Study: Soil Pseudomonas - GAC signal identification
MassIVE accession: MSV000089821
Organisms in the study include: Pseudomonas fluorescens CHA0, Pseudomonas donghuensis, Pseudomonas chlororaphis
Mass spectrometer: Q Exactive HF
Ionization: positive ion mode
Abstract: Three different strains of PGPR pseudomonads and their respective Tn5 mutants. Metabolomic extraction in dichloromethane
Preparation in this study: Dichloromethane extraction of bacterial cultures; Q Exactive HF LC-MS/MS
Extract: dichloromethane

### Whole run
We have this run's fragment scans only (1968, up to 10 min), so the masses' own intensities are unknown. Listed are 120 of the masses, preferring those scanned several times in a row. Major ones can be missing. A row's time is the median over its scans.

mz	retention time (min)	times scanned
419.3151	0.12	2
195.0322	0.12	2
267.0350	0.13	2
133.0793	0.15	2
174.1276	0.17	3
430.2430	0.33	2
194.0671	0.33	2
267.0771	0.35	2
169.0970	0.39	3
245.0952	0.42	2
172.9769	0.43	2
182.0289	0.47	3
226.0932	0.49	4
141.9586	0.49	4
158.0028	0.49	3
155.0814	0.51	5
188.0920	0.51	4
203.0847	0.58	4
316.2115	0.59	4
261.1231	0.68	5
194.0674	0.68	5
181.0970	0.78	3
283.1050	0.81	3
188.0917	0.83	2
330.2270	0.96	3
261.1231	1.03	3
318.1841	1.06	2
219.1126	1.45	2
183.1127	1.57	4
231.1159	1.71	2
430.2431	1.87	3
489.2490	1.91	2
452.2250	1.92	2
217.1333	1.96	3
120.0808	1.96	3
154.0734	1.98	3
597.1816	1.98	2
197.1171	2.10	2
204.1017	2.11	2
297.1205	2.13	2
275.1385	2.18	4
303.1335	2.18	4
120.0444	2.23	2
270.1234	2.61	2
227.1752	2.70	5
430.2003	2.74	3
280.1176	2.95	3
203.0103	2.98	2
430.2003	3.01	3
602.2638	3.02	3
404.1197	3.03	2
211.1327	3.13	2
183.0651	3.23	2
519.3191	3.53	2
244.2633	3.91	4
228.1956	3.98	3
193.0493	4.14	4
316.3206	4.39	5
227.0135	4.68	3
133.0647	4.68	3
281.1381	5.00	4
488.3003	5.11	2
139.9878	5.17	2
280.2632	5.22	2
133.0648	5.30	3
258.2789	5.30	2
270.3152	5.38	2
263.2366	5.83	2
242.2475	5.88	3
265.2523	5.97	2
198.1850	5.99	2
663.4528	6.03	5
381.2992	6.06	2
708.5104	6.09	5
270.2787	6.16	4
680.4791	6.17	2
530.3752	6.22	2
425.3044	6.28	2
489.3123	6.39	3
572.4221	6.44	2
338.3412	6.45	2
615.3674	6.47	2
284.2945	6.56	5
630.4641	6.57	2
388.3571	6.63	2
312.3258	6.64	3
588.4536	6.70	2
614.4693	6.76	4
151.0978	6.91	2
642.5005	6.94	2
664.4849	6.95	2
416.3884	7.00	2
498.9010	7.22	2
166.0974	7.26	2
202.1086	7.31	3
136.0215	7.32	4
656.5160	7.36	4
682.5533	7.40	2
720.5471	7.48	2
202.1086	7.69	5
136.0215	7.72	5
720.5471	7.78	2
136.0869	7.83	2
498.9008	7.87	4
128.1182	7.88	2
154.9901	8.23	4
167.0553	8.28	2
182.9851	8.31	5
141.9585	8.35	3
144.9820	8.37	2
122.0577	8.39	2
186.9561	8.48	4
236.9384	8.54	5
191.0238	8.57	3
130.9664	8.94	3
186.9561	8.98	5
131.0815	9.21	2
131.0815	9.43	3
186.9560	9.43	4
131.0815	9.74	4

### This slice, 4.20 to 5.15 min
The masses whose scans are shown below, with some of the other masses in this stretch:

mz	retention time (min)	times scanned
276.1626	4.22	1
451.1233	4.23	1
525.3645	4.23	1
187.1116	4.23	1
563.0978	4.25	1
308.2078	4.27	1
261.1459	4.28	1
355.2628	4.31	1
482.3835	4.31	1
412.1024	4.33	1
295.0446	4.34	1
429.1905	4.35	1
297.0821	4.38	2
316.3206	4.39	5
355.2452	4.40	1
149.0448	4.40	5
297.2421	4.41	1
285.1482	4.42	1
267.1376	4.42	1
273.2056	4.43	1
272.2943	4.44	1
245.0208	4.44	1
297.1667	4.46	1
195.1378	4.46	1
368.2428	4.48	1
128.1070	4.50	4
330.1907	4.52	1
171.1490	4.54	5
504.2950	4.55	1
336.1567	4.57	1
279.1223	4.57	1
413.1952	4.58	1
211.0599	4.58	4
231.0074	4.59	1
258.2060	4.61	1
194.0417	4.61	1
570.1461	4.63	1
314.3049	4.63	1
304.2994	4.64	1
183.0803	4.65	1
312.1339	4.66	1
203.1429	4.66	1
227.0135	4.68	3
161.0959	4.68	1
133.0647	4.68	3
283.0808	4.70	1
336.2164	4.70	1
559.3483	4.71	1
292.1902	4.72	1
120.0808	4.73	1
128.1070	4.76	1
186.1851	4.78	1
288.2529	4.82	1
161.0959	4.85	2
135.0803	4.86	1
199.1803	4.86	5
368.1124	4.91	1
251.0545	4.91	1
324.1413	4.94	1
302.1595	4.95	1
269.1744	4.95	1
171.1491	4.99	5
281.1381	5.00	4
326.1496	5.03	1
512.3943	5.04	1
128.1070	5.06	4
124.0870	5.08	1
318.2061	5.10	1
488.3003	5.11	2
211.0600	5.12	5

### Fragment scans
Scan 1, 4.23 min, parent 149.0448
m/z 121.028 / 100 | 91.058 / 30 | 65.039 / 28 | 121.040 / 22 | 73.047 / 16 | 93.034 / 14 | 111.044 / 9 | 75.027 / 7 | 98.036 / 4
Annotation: By mass alone: 111.044 C6H7O2+.

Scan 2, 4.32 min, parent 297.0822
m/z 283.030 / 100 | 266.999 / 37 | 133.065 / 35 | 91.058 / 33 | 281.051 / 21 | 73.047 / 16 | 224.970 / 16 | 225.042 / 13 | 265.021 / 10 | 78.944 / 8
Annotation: Likely metal adduct ion. Estimated probability 0.52.

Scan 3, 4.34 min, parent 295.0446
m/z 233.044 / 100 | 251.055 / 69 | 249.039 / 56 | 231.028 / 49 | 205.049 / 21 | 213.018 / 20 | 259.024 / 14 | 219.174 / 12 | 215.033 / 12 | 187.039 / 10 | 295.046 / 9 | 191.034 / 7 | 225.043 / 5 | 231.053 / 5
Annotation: Ion formula C13H11O8+; adduct and structure open. Estimated probability 0.97.
Assigned peaks: 295.046: precursor; 259.024: C13H7O6+ (2 H2O lost); 251.055: C12H11O6+ (CO2 lost); 249.039: C12H9O6+ (CH2O2 lost); 233.044: C12H9O5+ (CH2O3 lost); 231.028: C12H7O5+ (CH2O2 + H2O lost); 215.033: C12H7O4+ (CH4O4 lost); 205.049: C11H9O4+ (C2H2O4 lost); 191.034: C10H7O4+; 187.039: C11H7O3+

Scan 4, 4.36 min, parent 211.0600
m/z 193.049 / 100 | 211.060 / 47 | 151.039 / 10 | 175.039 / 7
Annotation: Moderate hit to 2,4-diacetylphloroglucinol, O=C(C)c1c(O)cc(O)c(C(C)=O)c1O; C10H10O5 as [M+H]+. The formula is firmer than the structure.
Assigned peaks: 211.060: precursor; 193.049: C10H9O4+ (H2O lost); 175.039: C10H7O3+ (2 H2O lost); 151.039: C8H7O3+ (C2H4O2 lost)

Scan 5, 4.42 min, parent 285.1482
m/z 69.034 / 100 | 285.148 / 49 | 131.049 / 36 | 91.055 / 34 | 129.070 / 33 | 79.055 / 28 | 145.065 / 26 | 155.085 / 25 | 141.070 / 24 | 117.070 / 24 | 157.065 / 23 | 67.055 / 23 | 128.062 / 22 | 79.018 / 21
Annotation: Ion formula C18H21O3+; adduct and structure open. Estimated probability 0.99.
Assigned peaks: 285.148: precursor; 157.065: C11H9O+; 155.085: C12H11+; 145.065: C10H9O+; 141.070: C11H9+; 131.049: C9H7O+; 129.070: C10H9+; 128.062: C10H8+•; 117.070: C9H9+; 91.055: C7H7+; 79.055: C6H7+; 79.018: C5H3O+; 69.034: C4H5O+; 67.055: C5H7+

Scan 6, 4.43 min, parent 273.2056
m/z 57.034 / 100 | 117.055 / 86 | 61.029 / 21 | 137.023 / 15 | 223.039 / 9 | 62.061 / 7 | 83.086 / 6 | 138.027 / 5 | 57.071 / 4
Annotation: Likely formula C15H28O4 ([M+H]+, ion C15H29O4+). Estimated probability 0.92.
Assigned peaks: 117.055: C5H9O3+; 83.086: C6H11+; 61.029: C2H5O2+; 57.071: C4H9+; 57.034: C3H5O+
Candidates for C15H28O4 [M+H]+, with the chance of each: (2-nonyl-1,3-dioxolan-4-yl)methyl acetate, CCCCCCCCCC1OCC(COC(C)=O)O1: 0.43; other: 0.57

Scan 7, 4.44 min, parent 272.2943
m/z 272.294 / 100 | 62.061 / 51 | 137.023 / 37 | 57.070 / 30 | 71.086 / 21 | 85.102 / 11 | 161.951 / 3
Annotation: Likely formula C17H37NO ([M+H]+, ion C17H38NO+). Estimated probability 0.96.
Assigned peaks: 272.294: precursor; 85.102: C6H13+; 71.086: C5H11+; 62.061: C2H8NO+; 57.070: C4H9+
Candidates for C17H37NO [M+H]+, with the chance of each: CCCCCCCCCCCCCC(C)NCCO (in silico): 0.12; 2-pentadecoxyethanamine, CCCCCCCCCCCCCCCOCCN: 0.10; other: 0.78

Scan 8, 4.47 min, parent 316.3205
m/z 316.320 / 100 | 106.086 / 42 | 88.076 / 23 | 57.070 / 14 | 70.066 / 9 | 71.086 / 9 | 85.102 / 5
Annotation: Ion formula C19H42NO2+; adduct and structure open. Estimated probability 1.00.
Assigned peaks: 316.320: precursor; 85.102: C6H13+; 71.086: C5H11+; 57.070: C4H9+

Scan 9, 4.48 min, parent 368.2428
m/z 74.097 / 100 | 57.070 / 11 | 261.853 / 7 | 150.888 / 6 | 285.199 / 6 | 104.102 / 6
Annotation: Ion formula C20H34NO5+; adduct and structure open. Estimated probability 0.94.
Assigned peaks: 74.097: C4H12N+; 57.070: C4H9+

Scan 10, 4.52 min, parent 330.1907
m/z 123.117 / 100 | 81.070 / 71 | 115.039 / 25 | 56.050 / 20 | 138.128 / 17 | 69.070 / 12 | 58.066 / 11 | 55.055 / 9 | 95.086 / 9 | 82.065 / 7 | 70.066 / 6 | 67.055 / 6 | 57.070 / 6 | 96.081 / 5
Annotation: Likely formula C16H27NO6 ([M+H]+, ion C16H28NO6+). Estimated probability 0.97.
Assigned peaks: 138.128: C9H16N+; 123.117: C9H15+; 115.039: C5H7O3+; 96.081: C6H10N+; 95.086: C7H11+; 82.065: C5H8N+; 81.070: C6H9+; 70.066: C4H8N+; 69.070: C5H9+; 67.055: C5H7+; 58.066: C3H8N+; 57.070: C4H9+; 56.050: C3H6N+; 55.055: C4H7+

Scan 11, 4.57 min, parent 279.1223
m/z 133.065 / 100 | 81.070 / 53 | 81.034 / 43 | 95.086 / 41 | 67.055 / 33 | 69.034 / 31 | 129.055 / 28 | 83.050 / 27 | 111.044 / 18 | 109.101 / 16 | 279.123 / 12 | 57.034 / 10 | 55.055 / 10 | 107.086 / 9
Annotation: Ion formula C15H19O5+; adduct and structure open. Estimated probability 1.00.
Assigned peaks: 279.123: precursor; 133.065: C9H9O+; 129.055: C6H9O3+; 111.044: C6H7O2+; 109.101: C8H13+; 107.086: C8H11+; 95.086: C7H11+; 83.050: C5H7O+; 81.070: C6H9+; 81.034: C5H5O+; 69.034: C4H5O+; 67.055: C5H7+; 57.034: C3H5O+; 55.055: C4H7+

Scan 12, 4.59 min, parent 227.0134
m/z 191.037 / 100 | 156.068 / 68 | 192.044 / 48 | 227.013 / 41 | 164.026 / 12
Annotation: Tentatively aminopyrrolnitrin, Nc1c(Cl)cccc1-c1c[nH]cc1Cl (C10H8Cl2N2, [M+H]+). Estimated probability 0.68.
Assigned peaks: 227.013: precursor; 192.044: C10H9ClN2+•; 191.037: C10H8ClN2+ (HCl lost); 164.026: C9H7ClN+ (CH2ClN lost)
Candidates for C10H8Cl2N2 [M+H]+, with the chance of each: aminopyrrolnitrin, Nc1c(Cl)cccc1-c1c[nH]cc1Cl: 0.68; other: 0.32

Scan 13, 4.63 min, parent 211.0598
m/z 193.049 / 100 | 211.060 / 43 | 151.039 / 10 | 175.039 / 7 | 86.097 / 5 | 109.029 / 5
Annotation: [M+H]+ of C10H10O5. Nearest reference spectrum 2,4-diacetylphloroglucinol, CC(=O)c1c(O)cc(O)c(C(C)=O)c1O; the fit is partial, so an isomer is as likely. Compound class: Organic oxygen compounds / Organooxygen compounds.
Assigned peaks: 211.060: precursor; 193.049: C10H9O4+ (H2O lost); 175.039: C10H7O3+ (2 H2O lost); 151.039: C8H7O3+ (C2H4O2 lost); 109.029: C6H5O2+

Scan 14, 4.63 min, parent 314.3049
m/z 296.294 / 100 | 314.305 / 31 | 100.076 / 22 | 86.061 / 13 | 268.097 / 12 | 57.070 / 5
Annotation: Likely formula C19H39NO2 ([M+H]+, ion C19H40NO2+). Estimated probability 0.87.
Assigned peaks: 314.305: precursor; 296.294: C19H38NO+ (H2O lost); 100.076: C5H10NO+; 86.061: C4H8NO+; 57.070: C4H9+

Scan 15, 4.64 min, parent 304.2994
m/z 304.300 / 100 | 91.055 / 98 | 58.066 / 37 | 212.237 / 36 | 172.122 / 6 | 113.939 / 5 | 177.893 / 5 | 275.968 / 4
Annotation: Benzododecinium, CCCCCCCCCCCC[N+](C)(C)Cc1ccccc1 or a close isomer (C21H38N, [M]+). Estimated probability 0.97. Class: Benzene and substituted derivatives.
Assigned peaks: 304.300: precursor; 212.237: C14H30N+ (C7H8 lost); 91.055: C7H7+; 58.066: C3H8N+

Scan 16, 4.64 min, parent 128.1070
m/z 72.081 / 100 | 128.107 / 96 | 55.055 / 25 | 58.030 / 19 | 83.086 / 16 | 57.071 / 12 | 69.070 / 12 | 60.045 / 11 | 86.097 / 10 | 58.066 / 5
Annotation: Ion formula C7H14NO+; adduct and structure open. Estimated probability 0.97.
Assigned peaks: 128.107: precursor; 86.097: C5H12N+ (C2H2O lost); 83.086: C6H11+ (CH3NO lost); 72.081: C4H10N+ (C3H4O lost); 69.070: C5H9+ (C2H5NO lost); 60.045: C2H6NO+ (C5H8 lost); 58.066: C3H8N+ (C4H6O lost); 58.030: C2H4NO+ (C5H10 lost); 57.071: C4H9+ (C3H5NO lost); 55.055: C4H7+ (C3H7NO lost)

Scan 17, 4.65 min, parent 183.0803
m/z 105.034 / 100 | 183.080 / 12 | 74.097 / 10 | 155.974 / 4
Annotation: Benzophenone, O=C(c1ccccc1)c1ccccc1; C13H10O, [M+H]+. No standard was run. Estimated probability 0.95. Class: Benzene and substituted derivatives.
Assigned peaks: 183.080: precursor; 105.034: C7H5O+ benzoyl
Candidates for C13H10O [M+H]+, with the chance of each: Benzophenone, O=C(c1ccccc1)c1ccccc1: 0.95; other: 0.05

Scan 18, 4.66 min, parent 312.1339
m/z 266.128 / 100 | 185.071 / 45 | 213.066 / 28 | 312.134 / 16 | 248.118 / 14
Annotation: Likely formula C17H17N3O3 ([M+H]+, ion C17H18N3O3+). Estimated probability 1.00.
Assigned peaks: 312.134: precursor; 266.128: C16H16N3O+ (CH2O2 lost); 248.118: C16H14N3+ (CH2O2 + H2O lost); 213.066: C12H9N2O2+ (C5H9NO lost); 185.071: C11H9N2O+
Candidates for C17H17N3O3 [M+H]+, with the chance of each: CC(C)C(NC(=O)c1cc2c(cn1)[nH]c1ccccc12)C(=O)O: 0.31; CC(C)C(NC(=O)c1nccc2c1[nH]c1ccccc12)C(=O)O (in silico): 0.09; other: 0.60

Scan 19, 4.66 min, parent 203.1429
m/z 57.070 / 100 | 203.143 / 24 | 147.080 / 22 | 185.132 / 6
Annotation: Ion formula C14H19O+; adduct and structure open. Estimated probability 1.00.
Assigned peaks: 203.143: precursor; 185.132: C14H17+ (H2O lost); 147.080: C10H11O+ (C4H8 lost); 57.070: C4H9+

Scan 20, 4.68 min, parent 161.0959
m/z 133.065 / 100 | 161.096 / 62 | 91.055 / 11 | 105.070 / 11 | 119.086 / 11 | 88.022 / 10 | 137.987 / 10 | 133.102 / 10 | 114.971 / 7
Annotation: Ion formula C11H13O+; adduct and structure open. Estimated probability 1.00.
Assigned peaks: 161.096: precursor; 133.102: C10H13+ (CO lost); 133.065: C9H9O+ (C2H4 lost); 119.086: C9H11+ (C2H2O lost); 105.070: C8H9+ (C3H4O lost); 91.055: C7H7+ (C4H6O lost)

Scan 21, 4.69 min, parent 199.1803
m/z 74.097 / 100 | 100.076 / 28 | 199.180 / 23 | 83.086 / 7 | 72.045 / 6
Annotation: Likely formula C11H22N2O ([M+H]+, ion C11H23N2O+). Estimated probability 0.96. Class: Organic carbonic acids and derivatives.
Assigned peaks: 199.180: precursor; 100.076: C5H10NO+ (C6H13N lost); 83.086: C6H11+; 74.097: C4H12N+; 72.045: C3H6NO+
Candidates for C11H22N2O [M+H]+, with the chance of each: 3-cyclohexyl-1,1-diethylurea, CCN(CC)C(=O)NC1CCCCC1: 0.20; other: 0.80

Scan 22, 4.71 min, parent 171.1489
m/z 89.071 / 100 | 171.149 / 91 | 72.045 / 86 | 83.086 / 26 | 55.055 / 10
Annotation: Likely formula C9H18N2O ([M+H]+, ion C9H19N2O+). Estimated probability 0.91.
Assigned peaks: 171.149: precursor; 89.071: C3H9N2O+ (C6H10 lost); 83.086: C6H11+ (C3H8N2O lost); 72.045: C3H6NO+ (C6H13N lost); 55.055: C4H7+
Candidates for C9H18N2O [M+H]+, with the chance of each: 3-Cyclohexyl-1,1-dimethylurea, CN(C)C(=O)NC1CCCCC1: 0.28; other: 0.72

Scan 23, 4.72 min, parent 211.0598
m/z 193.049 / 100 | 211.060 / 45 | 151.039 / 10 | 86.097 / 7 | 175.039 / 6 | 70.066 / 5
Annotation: Level 3: C10H10O5 | [M+H]+ | 2,4-diacetylphloroglucinol or isomer | CC(=O)c1c(O)cc(O)c(C(C)=O)c1O.
Assigned peaks: 211.060: precursor; 193.049: C10H9O4+ (H2O lost); 175.039: C10H7O3+ (2 H2O lost); 151.039: C8H7O3+ (C2H4O2 lost)

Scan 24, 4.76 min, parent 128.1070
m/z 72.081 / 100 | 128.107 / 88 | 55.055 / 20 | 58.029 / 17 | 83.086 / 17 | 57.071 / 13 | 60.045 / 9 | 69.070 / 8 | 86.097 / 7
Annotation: Ion formula C7H14NO+; adduct and structure open. Estimated probability 0.97.
Assigned peaks: 128.107: precursor; 86.097: C5H12N+ (C2H2O lost); 83.086: C6H11+ (CH3NO lost); 72.081: C4H10N+ (C3H4O lost); 69.070: C5H9+ (C2H5NO lost); 60.045: C2H6NO+ (C5H8 lost); 58.029: C2H4NO+ (C5H10 lost); 57.071: C4H9+ (C3H5NO lost); 55.055: C4H7+ (C3H7NO lost)

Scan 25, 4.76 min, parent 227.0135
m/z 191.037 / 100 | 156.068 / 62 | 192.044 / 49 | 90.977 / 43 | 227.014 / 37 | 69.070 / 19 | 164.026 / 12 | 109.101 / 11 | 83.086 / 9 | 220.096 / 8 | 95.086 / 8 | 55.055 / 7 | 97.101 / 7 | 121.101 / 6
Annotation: Likely formula C10H8Cl2N2 ([M+H]+, ion C10H9Cl2N2+). Estimated probability 0.95.
Assigned peaks: 227.014: precursor; 192.044: C10H9ClN2+•; 191.037: C10H8ClN2+ (HCl lost); 164.026: C9H7ClN+ (CH2ClN lost); 55.055: C4H7+
Candidates for C10H8Cl2N2 [M+H]+, with the chance of each: aminopyrrolnitrin, Nc1c(Cl)cccc1-c1c[nH]cc1Cl: 0.39; 2,7-dichloronaphthalene-1,8-diamine, Nc1c(Cl)ccc2ccc(Cl)c(N)c12: 0.04; other: 0.57

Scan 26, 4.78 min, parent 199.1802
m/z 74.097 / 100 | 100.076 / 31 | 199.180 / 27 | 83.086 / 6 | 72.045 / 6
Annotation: Likely formula C11H22N2O ([M+H]+, ion C11H23N2O+). Estimated probability 0.96.
Assigned peaks: 199.180: precursor; 100.076: C5H10NO+ (C6H13N lost); 83.086: C6H11+; 74.097: C4H12N+; 72.045: C3H6NO+
Candidates for C11H22N2O [M+H]+, with the chance of each: 3-cyclohexyl-1,1-diethylurea, CCN(CC)C(=O)NC1CCCCC1: 0.20; other: 0.80

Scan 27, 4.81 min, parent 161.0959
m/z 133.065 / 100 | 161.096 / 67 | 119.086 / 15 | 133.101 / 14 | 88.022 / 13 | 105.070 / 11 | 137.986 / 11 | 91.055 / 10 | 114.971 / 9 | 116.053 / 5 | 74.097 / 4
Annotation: Ion formula C11H13O+; adduct and structure open. Estimated probability 1.00.
Assigned peaks: 161.096: precursor; 133.101: C10H13+ (CO lost); 133.065: C9H9O+ (C2H4 lost); 119.086: C9H11+ (C2H2O lost); 105.070: C8H9+ (C3H4O lost); 91.055: C7H7+ (C4H6O lost)
Candidates for C11H14O2 [M+H-H2O]+, with the chance of each: 3-(4-ethylphenyl)propanoic Acid, CCc1ccc(CCC(=O)O)cc1: 0.12; Ethyl 3-phenylpropionate, CCOC(=O)CCc1ccccc1: 0.06; other: 0.82

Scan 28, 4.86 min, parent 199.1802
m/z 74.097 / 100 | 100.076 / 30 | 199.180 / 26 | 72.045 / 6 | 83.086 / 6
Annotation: Likely formula C11H22N2O ([M+H]+, ion C11H23N2O+). Estimated probability 0.96. Class: Organic carbonic acids and derivatives.
Assigned peaks: 199.180: precursor; 100.076: C5H10NO+ (C6H13N lost); 83.086: C6H11+; 74.097: C4H12N+; 72.045: C3H6NO+
Candidates for C11H22N2O [M+H]+, with the chance of each: 3-cyclohexyl-1,1-diethylurea, CCN(CC)C(=O)NC1CCCCC1: 0.20; other: 0.80

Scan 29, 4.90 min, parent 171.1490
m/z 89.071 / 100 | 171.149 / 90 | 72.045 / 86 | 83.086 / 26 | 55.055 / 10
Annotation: Likely formula C9H18N2O ([M+H]+, ion C9H19N2O+). Estimated probability 0.91.
Assigned peaks: 171.149: precursor; 89.071: C3H9N2O+ (C6H10 lost); 83.086: C6H11+ (C3H8N2O lost); 72.045: C3H6NO+ (C6H13N lost); 55.055: C4H7+
Candidates for C9H18N2O [M+H]+, with the chance of each: 3-Cyclohexyl-1,1-dimethylurea, CN(C)C(=O)NC1CCCCC1: 0.28; other: 0.72

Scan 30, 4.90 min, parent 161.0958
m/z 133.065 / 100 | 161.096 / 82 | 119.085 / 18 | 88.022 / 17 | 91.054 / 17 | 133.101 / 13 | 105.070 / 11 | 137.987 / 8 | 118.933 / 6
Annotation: Ion formula C11H13O+; adduct and structure open. Estimated probability 1.00.
Assigned peaks: 161.096: precursor; 133.101: C10H13+ (CO lost); 133.065: C9H9O+ (C2H4 lost); 119.085: C9H11+ (C2H2O lost); 105.070: C8H9+ (C3H4O lost); 91.054: C7H7+ (C4H6O lost)
Candidates for C11H14O2 [M+H-H2O]+, with the chance of each: 3-(4-ethylphenyl)propanoic Acid, CCc1ccc(CCC(=O)O)cc1: 0.12; Ethyl 3-phenylpropionate, CCOC(=O)CCc1ccccc1: 0.06; other: 0.82

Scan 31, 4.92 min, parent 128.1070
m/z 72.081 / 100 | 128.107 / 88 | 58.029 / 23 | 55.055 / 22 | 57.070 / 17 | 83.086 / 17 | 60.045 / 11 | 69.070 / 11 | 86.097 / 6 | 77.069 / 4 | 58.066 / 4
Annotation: Ion formula C7H14NO+; adduct and structure open. Estimated probability 0.97.
Assigned peaks: 128.107: precursor; 86.097: C5H12N+ (C2H2O lost); 83.086: C6H11+ (CH3NO lost); 72.081: C4H10N+ (C3H4O lost); 69.070: C5H9+ (C2H5NO lost); 60.045: C2H6NO+ (C5H8 lost); 58.066: C3H8N+ (C4H6O lost); 58.029: C2H4NO+ (C5H10 lost); 57.070: C4H9+ (C3H5NO lost); 55.055: C4H7+ (C3H7NO lost)

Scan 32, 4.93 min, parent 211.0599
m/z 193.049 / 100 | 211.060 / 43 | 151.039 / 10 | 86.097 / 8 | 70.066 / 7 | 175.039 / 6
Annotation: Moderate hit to 2,4-diacetylphloroglucinol, CC(=O)c1c(O)cc(O)c(C(C)=O)c1O; C10H10O5 as [M+H]+. The formula is firmer than the structure.
Assigned peaks: 211.060: precursor; 193.049: C10H9O4+ (H2O lost); 175.039: C10H7O3+ (2 H2O lost); 151.039: C8H7O3+ (C2H4O2 lost)

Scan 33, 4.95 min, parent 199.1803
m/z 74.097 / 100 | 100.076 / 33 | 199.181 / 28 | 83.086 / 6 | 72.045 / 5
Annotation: Likely formula C11H22N2O ([M+H]+, ion C11H23N2O+). Estimated probability 0.96. Class: Organic carbonic acids and derivatives.
Assigned peaks: 199.181: precursor; 100.076: C5H10NO+ (C6H13N lost); 83.086: C6H11+; 74.097: C4H12N+; 72.045: C3H6NO+
Candidates for C11H22N2O [M+H]+, with the chance of each: 3-cyclohexyl-1,1-diethylurea, CCN(CC)C(=O)NC1CCCCC1: 0.20; other: 0.80

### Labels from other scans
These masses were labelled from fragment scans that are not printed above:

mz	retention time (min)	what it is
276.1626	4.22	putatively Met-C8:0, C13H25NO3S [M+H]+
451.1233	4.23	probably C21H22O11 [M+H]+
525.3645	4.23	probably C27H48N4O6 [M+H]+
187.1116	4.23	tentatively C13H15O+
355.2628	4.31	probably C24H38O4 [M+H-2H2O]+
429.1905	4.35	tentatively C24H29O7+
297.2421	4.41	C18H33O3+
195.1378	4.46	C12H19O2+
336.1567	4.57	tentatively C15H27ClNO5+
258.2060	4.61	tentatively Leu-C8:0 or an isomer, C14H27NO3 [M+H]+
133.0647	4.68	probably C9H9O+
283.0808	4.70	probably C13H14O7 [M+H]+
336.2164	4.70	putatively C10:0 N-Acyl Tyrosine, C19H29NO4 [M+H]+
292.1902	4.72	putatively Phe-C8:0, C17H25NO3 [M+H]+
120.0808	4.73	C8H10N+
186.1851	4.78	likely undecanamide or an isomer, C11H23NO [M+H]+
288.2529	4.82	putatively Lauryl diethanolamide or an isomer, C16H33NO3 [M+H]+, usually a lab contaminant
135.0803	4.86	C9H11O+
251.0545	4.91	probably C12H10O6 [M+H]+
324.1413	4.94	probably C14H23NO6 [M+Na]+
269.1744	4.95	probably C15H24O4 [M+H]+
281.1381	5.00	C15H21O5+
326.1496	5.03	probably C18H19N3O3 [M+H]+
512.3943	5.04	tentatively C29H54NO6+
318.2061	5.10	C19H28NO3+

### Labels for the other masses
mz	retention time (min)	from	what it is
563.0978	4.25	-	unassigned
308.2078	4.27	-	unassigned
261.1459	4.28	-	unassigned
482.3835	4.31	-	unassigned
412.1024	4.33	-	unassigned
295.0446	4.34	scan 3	C13H11O8+
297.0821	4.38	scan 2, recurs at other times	probably a metal adduct ion (perhaps background, or a peak's tail)
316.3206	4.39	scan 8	C19H42NO2+
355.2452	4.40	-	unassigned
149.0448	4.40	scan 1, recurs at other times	unassigned (perhaps background, or a peak's tail)
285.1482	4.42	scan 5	C18H21O3+
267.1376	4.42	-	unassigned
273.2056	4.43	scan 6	probably C15H28O4 [M+H]+
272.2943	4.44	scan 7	probably C17H37NO [M+H]+
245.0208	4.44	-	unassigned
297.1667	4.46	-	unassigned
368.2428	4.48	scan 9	C20H34NO5+
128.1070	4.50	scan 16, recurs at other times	C7H14NO+ (perhaps background, or a peak's tail)
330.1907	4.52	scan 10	probably C16H27NO6 [M+H]+
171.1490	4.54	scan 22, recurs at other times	probably C9H18N2O [M+H]+ (perhaps background, or a peak's tail)
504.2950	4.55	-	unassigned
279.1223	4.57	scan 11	C15H19O5+
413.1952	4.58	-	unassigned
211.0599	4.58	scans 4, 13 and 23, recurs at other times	tentatively 2,4-diacetylphloroglucinol or an isomer, C10H10O5 [M+H]+ (perhaps background, or a peak's tail)
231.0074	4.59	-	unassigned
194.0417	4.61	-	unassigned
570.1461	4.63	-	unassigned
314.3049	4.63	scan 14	probably C19H39NO2 [M+H]+
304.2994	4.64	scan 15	Benzododecinium or an isomer, C21H38N [M]+, usually a lab contaminant
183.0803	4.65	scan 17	Benzophenone, C13H10O [M+H]+, usually a lab contaminant
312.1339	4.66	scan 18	probably C17H17N3O3 [M+H]+
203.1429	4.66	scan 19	C14H19O+
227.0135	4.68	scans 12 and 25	tentatively aminopyrrolnitrin, C10H8Cl2N2 [M+H]+
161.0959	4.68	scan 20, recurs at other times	C11H13O+ (perhaps background, or a peak's tail)
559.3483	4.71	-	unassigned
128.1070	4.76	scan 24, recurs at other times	C7H14NO+ (perhaps background, or a peak's tail)
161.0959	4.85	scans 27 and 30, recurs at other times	C11H13O+ (perhaps background, or a peak's tail)
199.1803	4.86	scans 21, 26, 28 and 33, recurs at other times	probably C11H22N2O [M+H]+ (perhaps background, or a peak's tail)
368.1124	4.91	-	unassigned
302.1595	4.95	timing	probably [M+H]+ of the molecule that gives 324.1413 (C14H23NO6)
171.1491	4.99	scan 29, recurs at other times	probably C9H18N2O [M+H]+ (perhaps background, or a peak's tail)
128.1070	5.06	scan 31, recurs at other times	C7H14NO+ (perhaps background, or a peak's tail)
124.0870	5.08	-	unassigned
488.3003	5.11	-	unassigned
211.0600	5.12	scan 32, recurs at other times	tentatively 2,4-diacetylphloroglucinol or an isomer, C10H10O5 [M+H]+ (perhaps background, or a peak's tail)

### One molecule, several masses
- At 4.94 min, 2 masses probably come from one molecule, C14H23NO6: 324.1413 [M+Na]+ and 302.1595 [M+H]+.